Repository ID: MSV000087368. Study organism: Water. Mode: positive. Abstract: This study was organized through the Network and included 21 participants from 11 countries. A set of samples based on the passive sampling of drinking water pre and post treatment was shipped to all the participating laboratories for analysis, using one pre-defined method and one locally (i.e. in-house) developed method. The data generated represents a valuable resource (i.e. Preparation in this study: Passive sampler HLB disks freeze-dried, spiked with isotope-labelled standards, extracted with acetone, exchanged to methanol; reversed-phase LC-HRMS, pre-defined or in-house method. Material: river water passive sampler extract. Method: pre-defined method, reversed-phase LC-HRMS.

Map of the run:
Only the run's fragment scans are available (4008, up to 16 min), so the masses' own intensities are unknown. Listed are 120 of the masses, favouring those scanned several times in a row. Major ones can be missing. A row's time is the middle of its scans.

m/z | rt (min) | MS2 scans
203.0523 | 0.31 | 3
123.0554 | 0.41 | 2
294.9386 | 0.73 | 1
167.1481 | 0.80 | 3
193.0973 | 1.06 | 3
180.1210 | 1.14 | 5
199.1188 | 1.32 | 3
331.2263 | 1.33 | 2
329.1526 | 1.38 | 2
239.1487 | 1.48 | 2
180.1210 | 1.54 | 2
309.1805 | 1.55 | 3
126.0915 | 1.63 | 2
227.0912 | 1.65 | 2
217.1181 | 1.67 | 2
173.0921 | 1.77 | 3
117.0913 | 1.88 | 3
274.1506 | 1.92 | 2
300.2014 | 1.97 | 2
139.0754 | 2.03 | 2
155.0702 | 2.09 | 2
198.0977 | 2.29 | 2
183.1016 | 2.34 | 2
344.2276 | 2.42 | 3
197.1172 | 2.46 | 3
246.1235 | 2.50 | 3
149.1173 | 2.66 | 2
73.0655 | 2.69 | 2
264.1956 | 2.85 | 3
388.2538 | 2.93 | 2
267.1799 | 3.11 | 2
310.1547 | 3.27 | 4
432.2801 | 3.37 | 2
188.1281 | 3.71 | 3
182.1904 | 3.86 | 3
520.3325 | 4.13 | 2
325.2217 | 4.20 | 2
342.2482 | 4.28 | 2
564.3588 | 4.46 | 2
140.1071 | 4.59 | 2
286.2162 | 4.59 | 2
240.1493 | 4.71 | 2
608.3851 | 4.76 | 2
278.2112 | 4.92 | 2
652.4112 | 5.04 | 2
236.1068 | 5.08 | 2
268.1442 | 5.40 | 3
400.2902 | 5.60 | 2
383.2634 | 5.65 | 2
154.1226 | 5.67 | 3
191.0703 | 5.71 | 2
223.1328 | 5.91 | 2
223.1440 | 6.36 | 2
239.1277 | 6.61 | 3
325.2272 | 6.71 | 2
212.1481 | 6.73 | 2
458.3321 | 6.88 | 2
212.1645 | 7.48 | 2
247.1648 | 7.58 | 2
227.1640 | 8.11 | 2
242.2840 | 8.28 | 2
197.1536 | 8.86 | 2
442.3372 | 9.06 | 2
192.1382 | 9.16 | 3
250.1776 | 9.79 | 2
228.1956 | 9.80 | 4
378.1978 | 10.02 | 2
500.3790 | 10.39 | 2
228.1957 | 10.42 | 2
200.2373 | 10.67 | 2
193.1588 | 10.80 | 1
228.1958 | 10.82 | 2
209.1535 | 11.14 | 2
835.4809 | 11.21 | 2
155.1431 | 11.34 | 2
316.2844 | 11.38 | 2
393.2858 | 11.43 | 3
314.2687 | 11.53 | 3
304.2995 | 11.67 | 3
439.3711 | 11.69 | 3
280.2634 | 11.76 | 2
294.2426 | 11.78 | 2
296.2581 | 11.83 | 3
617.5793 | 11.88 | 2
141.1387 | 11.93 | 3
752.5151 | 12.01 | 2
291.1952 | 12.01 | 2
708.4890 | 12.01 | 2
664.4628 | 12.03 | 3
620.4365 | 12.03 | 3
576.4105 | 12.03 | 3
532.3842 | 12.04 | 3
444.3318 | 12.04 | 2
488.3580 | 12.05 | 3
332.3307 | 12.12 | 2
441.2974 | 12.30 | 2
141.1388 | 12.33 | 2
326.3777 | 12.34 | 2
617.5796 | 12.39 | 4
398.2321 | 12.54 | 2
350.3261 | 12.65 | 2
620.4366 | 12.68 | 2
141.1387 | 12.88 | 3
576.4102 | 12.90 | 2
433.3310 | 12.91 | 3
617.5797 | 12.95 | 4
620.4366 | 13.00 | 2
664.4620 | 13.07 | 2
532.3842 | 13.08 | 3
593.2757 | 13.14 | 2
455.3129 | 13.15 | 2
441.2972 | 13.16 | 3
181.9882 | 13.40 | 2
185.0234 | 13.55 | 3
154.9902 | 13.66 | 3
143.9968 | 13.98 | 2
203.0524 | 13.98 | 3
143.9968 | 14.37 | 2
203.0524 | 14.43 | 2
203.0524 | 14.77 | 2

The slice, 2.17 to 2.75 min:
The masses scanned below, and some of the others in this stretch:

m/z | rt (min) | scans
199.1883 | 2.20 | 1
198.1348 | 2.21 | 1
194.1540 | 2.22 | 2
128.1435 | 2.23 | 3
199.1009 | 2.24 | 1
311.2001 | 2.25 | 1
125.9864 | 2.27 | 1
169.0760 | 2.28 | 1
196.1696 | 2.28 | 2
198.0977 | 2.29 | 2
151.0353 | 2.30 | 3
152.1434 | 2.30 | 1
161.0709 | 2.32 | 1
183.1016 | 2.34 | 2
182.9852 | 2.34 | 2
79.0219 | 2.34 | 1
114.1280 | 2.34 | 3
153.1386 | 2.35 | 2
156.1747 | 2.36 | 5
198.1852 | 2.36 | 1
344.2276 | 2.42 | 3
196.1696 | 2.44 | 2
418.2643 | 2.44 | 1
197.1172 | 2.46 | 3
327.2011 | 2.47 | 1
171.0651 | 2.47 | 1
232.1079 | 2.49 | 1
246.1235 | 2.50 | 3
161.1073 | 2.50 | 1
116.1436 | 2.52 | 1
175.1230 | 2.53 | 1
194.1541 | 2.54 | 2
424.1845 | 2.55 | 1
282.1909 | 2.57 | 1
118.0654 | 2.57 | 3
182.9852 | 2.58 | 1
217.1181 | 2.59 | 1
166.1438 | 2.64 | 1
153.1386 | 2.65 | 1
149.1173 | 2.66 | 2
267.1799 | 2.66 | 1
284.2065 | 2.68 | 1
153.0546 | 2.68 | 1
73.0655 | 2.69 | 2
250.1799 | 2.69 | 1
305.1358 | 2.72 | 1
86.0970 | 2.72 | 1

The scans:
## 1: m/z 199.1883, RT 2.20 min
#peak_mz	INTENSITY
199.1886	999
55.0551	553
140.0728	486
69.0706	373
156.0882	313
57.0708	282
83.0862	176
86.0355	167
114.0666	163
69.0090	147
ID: Not annotated.

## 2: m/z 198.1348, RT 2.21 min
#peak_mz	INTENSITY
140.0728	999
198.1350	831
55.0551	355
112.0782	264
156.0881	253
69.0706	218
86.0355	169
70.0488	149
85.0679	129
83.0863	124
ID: Best ion formula, uncertain: C8H16N5O+. This spectrum alone may not be enough to confirm it.
Candidates for C8H15N5O [M+H]+, with the chance of each: Atrazine-2-hydroxy, CCNc1nc(O)nc(NC(C)C)n1 (0.50); not listed (0.50)

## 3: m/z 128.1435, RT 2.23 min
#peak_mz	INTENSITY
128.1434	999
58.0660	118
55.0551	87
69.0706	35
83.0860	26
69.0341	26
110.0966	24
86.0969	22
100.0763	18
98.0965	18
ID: Likely formula C8H17N ([M+H]+, ion C8H18N+).
Candidates for C8H17N [M+H]+, with the chance of each: N-ethylhex-2-en-1-amine, CCCC=CCNCC (0.21); N-Ethyl-hexahydro-1H-azepine, CCN1CCCCCC1 (0.05); N-Ethylcyclohexylamine, CCNC1CCCCC1 (0.03); not listed (0.71)

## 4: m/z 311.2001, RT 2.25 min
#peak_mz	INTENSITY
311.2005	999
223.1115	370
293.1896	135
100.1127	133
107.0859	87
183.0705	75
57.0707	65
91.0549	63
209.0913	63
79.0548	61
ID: Likely formula C21H26O2 ([M+H]+, ion C21H27O2+).
Candidates for C21H26O2 [M+H]+, with the chance of each: Cannabinol, CCCCCc1cc(O)c2c(c1)OC(C)(C)c1ccc(C)cc1-2 (0.33); Frondosin C, CC1CCC2=C(CCCC2(C)C)C2=C1CC1(O)C=CC(=O)C=C21 (0.08); not listed (0.59)

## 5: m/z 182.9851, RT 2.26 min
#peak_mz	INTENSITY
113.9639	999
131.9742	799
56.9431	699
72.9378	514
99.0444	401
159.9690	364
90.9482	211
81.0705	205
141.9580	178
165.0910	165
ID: Unknown.

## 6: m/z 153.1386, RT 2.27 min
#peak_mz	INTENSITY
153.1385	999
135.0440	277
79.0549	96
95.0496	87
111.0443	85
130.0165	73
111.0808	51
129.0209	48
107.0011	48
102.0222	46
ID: Best ion formula, uncertain: C9H17N2+. A better scan would help confirm this.

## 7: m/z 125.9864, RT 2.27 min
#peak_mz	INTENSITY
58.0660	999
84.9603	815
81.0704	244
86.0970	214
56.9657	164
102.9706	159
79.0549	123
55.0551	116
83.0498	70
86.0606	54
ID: No confident match or formula.

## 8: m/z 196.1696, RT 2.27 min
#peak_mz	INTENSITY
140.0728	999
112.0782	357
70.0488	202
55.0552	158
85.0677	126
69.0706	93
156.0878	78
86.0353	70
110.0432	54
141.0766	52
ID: Composition C12H22NO+; not identified further. A better scan would help confirm this. Much of the strong signal is not assigned to this ion.

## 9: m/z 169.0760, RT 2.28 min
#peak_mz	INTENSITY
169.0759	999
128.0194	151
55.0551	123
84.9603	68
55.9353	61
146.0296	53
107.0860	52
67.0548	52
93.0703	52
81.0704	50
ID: By mass alone: 93.0703 C7H9+, 67.0548 C5H7+.

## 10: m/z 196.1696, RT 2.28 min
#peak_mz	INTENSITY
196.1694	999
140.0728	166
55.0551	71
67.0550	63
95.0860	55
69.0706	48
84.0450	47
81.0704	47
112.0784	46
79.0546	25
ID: Likely formula C12H21NO ([M+H]+, ion C12H22NO+). A better scan would help confirm this.
Candidates for C12H21NO [M+H]+, with the chance of each: 5-[(E)-oct-1-enyl]pyrrolidin-2-one, CCCCCCC=CC1CCC(=O)N1 (0.15); not listed (0.85)

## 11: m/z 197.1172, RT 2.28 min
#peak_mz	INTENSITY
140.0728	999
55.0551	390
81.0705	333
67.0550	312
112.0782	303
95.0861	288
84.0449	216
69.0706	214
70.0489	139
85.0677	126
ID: Best ion formula, uncertain: C11H17O3+.

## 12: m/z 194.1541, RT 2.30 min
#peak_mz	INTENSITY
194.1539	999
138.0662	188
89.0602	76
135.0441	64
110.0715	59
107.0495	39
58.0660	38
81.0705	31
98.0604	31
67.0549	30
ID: Best ion formula, uncertain: C12H20NO+. This spectrum alone may not be enough to confirm it.

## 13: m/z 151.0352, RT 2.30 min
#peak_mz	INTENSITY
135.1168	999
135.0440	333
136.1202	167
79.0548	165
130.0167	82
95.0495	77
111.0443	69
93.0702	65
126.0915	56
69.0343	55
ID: Probably not a sample metabolite as such: magnesium adduct ion, MgC5H7N2O2+. A better scan would help confirm this.

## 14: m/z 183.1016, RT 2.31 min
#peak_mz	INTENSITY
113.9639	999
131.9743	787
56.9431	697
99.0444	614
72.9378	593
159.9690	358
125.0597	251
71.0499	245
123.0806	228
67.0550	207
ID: Best ion formula, uncertain: C10H15O3+.

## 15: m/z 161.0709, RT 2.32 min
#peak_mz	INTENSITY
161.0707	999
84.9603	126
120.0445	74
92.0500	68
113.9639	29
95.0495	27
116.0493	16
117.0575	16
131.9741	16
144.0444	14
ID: Best ion formula, uncertain: C9H9N2O+.

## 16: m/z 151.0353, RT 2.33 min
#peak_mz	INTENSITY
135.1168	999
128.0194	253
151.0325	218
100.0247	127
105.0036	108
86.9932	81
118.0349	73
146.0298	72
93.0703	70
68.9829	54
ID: Probably not a sample metabolite as such: magnesium adduct ion, MgC5H7N2O2+. A better scan would help confirm this.

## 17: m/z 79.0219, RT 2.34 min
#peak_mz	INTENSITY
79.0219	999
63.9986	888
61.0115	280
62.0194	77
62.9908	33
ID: Best ion formula, uncertain: C2H7OS+.
Candidates for C2H6OS [M+H]+, with the chance of each: Dimethyl sulfoxide, C[S+](C)[O-] (0.31); 2-Mercaptoethanol, OCCS (0.04); not listed (0.65)

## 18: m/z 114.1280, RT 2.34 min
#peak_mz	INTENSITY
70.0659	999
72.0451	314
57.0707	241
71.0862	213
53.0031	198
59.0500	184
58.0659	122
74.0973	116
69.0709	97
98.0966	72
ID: Likely formula C7H15N ([M+H]+, ion C7H16N+). A better scan would help confirm this.
Candidates for C7H15N [M+H]+, with the chance of each: Azocane, C1CCCNCCC1 (0.11); 2,6-Dimethylpiperidine, CC1CCCC(C)N1 (0.05); 2-ethylpiperidine, CCC1CCCCN1 (0.04); 2,4-dimethylpiperidine, CC1CCNC(C)C1 (0.04); not listed (0.76)

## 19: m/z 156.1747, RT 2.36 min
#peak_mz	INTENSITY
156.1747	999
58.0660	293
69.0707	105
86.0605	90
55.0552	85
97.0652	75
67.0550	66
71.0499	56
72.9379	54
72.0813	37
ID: Best ion formula, uncertain: C10H22N+. A better scan would help confirm this.

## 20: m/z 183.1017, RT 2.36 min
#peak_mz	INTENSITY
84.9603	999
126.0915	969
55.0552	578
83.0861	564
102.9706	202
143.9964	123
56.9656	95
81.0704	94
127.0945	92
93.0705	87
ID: Best ion formula, uncertain: C10H15O3+. A better scan would help confirm this. Much of the strong signal is not assigned to this ion.

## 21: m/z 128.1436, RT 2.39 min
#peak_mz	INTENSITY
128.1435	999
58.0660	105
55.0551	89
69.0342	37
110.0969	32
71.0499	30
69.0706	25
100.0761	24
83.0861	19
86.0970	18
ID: Likely formula C8H17N ([M+H]+, ion C8H18N+).
Candidates for C8H17N [M+H]+, with the chance of each: N-ethylhex-2-en-1-amine, CCCC=CCNCC (0.21); N-Ethyl-hexahydro-1H-azepine, CCN1CCCCCC1 (0.05); N-Ethylcyclohexylamine, CCNC1CCCCC1 (0.03); not listed (0.71)

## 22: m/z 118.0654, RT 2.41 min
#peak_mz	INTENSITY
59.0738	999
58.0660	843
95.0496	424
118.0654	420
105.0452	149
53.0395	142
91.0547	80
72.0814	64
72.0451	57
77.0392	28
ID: Composition C8H8N+; not identified further.

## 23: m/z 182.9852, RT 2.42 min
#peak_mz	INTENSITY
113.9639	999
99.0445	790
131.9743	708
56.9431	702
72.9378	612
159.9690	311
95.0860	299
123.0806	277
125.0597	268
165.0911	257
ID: Unknown.

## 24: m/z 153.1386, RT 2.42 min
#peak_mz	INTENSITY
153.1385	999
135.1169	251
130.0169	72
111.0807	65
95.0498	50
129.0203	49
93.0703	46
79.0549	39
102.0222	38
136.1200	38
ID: Best ion formula, uncertain: C9H17N2+. A better scan would help confirm this.

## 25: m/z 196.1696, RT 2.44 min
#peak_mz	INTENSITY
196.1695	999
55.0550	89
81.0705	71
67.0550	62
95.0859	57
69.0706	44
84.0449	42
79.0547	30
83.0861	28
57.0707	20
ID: Likely formula C12H21NO ([M+H]+, ion C12H22NO+).
Candidates for C12H21NO [M+H]+, with the chance of each: 5-[(E)-oct-1-enyl]pyrrolidin-2-one, CCCCCCC=CC1CCC(=O)N1 (0.17); not listed (0.83)

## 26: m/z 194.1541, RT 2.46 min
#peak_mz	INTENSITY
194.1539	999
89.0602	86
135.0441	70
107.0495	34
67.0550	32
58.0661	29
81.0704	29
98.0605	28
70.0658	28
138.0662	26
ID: Best ion formula, uncertain: C12H20NO+. This spectrum alone may not be enough to confirm it.
Candidates for C12H19NO [M+H]+, with the chance of each: 1-azatricyclo[7.3.1.05,13]tridecan-2-one, O=C1CCC2CCCC3CCCN1C32 (0.12); not listed (0.88)

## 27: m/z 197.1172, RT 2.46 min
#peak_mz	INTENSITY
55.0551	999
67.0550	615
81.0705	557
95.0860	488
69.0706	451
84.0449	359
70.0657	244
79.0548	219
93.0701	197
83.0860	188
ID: By mass alone: 95.0860 C7H11+, 93.0701 C7H9+, 83.0860 C6H11+, 81.0705 C6H9+, 79.0548 C6H7+.

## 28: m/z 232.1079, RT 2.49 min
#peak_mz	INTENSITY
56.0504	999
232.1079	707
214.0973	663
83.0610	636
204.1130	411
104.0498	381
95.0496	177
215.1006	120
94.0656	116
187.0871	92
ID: [M+H]+ of C12H13N3O2, probably 4-Formylaminoantipyrine, Cc1c(NC=O)c(=O)n(-c2ccccc2)n1C. Class: Azoles.
Candidates for C12H13N3O2 [M+H]+, with the chance of each: 4-Formylaminoantipyrine, Cc1c(NC=O)c(=O)n(-c2ccccc2)n1C (0.82); not listed (0.18)

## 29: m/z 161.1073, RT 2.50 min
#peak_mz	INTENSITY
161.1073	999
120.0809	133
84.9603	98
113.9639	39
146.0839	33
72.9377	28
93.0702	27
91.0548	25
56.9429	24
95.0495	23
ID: Best ion formula, uncertain: C10H13N2+. This spectrum alone may not be enough to confirm it.

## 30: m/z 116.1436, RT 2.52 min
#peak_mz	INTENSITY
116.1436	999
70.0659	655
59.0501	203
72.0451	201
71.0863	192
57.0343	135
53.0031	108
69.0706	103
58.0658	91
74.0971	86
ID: Best ion formula, uncertain: C7H18N+. This spectrum alone may not be enough to confirm it.

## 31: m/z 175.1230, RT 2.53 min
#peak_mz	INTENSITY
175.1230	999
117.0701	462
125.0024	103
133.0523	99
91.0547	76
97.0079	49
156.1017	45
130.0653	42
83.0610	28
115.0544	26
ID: Best ion formula, uncertain: C11H15N2+.

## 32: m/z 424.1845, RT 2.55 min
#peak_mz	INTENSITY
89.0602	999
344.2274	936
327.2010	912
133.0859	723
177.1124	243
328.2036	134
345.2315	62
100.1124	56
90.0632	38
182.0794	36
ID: Tentatively O=S(=O)(O)OCCOCCOCCOCCOCCOCCOCCO (C14H30O11S, [M+NH4]+).

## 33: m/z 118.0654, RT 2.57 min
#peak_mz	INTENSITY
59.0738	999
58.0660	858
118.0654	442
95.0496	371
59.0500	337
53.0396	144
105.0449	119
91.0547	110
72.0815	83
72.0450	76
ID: Composition C8H8N+; not identified further.

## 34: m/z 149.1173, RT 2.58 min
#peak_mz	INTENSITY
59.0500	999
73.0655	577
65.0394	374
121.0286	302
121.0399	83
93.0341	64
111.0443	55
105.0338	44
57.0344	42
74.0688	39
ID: Likely formula C7H16O3 ([M+H]+, ion C7H17O3+). Class: Organooxygen compounds. A better scan would help confirm this.

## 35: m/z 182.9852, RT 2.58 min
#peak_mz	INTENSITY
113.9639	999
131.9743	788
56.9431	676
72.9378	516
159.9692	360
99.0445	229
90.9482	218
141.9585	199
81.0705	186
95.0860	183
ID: Not annotated.

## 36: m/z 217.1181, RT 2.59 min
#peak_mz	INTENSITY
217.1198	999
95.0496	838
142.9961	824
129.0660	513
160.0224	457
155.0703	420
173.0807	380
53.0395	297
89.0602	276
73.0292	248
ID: Best ion formula, uncertain: C9H17N2O4+. This spectrum alone may not be enough to confirm it.

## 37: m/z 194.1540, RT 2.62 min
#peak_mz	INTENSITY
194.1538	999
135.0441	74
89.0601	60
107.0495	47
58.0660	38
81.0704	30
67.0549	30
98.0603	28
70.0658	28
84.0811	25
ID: Best ion formula, uncertain: C12H20NO+. This spectrum alone may not be enough to confirm it.
Candidates for C12H19NO [M+H]+, with the chance of each: 1-azatricyclo[7.3.1.05,13]tridecan-2-one, O=C1CCC2CCCC3CCCN1C32 (0.12); not listed (0.88)

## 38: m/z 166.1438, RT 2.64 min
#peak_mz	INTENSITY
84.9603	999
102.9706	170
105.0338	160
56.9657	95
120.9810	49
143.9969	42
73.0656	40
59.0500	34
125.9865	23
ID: Comes out with scan 34, and the two masses fit one molecule, C7H16O3, as [M+H]+ there and [M+NH4]+ here. The ion is then C7H20NO3+.

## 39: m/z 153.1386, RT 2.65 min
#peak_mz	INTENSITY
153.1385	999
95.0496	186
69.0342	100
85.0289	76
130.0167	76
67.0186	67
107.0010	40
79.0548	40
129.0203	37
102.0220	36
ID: Best ion formula, uncertain: C9H17N2+.

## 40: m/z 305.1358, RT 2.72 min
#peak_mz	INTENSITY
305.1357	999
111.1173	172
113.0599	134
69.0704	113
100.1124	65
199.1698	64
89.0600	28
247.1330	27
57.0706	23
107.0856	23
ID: Likely formula C15H22O5 ([M+Na]+, ion C15H22NaO5+).
Candidates for C15H22O5 [M+Na]+, with the chance of each: artemisinin, CC1CCC2C(C)C(=O)OC3OC4(C)CCC1C32OO4 (0.23); 4-(2,7-dihydroxy-6-methylheptan-2-yl)-3-hydroxybenzoic acid, CC(CO)CCCC(C)(O)c1ccc(C(=O)O)cc1O (0.03); not listed (0.74)

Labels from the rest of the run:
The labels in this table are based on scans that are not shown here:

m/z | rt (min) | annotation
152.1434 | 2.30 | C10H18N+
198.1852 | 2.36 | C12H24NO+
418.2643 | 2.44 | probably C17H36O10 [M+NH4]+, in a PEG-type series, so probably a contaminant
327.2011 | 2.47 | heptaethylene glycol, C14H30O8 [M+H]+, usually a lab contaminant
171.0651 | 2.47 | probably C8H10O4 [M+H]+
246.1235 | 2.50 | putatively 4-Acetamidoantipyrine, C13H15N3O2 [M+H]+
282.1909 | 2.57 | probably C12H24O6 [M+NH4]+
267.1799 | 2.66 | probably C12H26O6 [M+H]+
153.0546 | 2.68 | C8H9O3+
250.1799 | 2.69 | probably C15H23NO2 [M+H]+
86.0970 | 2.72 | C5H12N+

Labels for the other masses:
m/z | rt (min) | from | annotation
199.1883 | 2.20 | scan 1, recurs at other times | unknown (perhaps background, or a peak's tail)
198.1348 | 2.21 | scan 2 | tentatively C8H16N5O+
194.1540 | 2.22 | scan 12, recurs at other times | tentatively C12H20NO+ (perhaps background, or a peak's tail)
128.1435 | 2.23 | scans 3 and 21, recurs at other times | probably C8H17N [M+H]+ (perhaps background, or a peak's tail)
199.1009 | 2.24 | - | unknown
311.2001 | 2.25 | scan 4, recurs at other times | probably C21H26O2 [M+H]+ (perhaps background, or a peak's tail)
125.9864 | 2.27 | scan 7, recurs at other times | unknown (perhaps background, or a peak's tail)
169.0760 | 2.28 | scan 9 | unknown
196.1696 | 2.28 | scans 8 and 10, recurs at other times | probably C12H21NO [M+H]+ (perhaps background, or a peak's tail)
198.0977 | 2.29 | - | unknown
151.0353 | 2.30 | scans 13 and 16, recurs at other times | probably a magnesium adduct ion (perhaps background, or a peak's tail)
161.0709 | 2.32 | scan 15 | tentatively C9H9N2O+
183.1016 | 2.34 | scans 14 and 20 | tentatively C10H15O3+
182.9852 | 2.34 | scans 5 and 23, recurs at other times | unknown (perhaps background, or a peak's tail)
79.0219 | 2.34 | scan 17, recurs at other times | tentatively C2H7OS+ (perhaps background, or a peak's tail)
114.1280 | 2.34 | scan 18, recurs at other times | probably C7H15N [M+H]+ (perhaps background, or a peak's tail)
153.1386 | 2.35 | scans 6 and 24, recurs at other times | tentatively C9H17N2+ (perhaps background, or a peak's tail)
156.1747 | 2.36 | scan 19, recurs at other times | tentatively C10H22N+ (perhaps background, or a peak's tail)
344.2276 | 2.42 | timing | probably [M+NH4]+ of the molecule that gives 327.2011 (heptaethylene glycol), usually a lab contaminant
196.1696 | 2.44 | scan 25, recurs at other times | probably C12H21NO [M+H]+ (perhaps background, or a peak's tail)
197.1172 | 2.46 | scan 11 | tentatively C11H17O3+
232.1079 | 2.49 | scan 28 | likely 4-Formylaminoantipyrine, C12H13N3O2 [M+H]+
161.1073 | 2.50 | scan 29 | tentatively C10H13N2+
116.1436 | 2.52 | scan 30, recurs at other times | tentatively C7H18N+ (perhaps background, or a peak's tail)
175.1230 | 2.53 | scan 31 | tentatively C11H15N2+
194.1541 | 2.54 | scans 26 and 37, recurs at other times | tentatively C12H20NO+ (perhaps background, or a peak's tail)
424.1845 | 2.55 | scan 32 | tentatively O=S(=O)(O)OCCOCCOCCOCCOCCOCCOCCO, C14H30O11S [M+NH4]+, usually a lab contaminant
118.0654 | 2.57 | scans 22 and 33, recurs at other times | probably C8H8N+ (perhaps background, or a peak's tail)
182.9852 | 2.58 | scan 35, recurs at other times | unknown (perhaps background, or a peak's tail)
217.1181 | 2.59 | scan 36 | tentatively C9H17N2O4+
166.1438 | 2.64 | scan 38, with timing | probably [M+NH4]+ of the molecule that gives 149.1173 (C7H16O3)
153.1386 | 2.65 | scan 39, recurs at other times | tentatively C9H17N2+ (perhaps background, or a peak's tail)
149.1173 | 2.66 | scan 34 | probably C7H16O3 [M+H]+
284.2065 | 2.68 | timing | probably [M+NH4]+ of the molecule that gives 267.1799 (C12H26O6)
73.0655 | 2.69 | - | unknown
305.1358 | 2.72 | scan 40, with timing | probably C15H22O5 [M+Na]+, though it may just be [M+K]+ of the molecule that gives 267.1799 (C12H26O6)

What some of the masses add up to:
- At 2.47 min, 2 masses probably come from one molecule, heptaethylene glycol (C14H30O8), usually a lab contaminant: 327.2011 [M+H]+ and 344.2276 [M+NH4]+.
- At 2.66 min, 2 masses probably come from one molecule, C7H16O3: 149.1173 [M+H]+ and 166.1438 [M+NH4]+.
- At 2.66 min, 2 masses probably come from one molecule, C12H26O6: 267.1799 [M+H]+ and 284.2065 [M+NH4]+.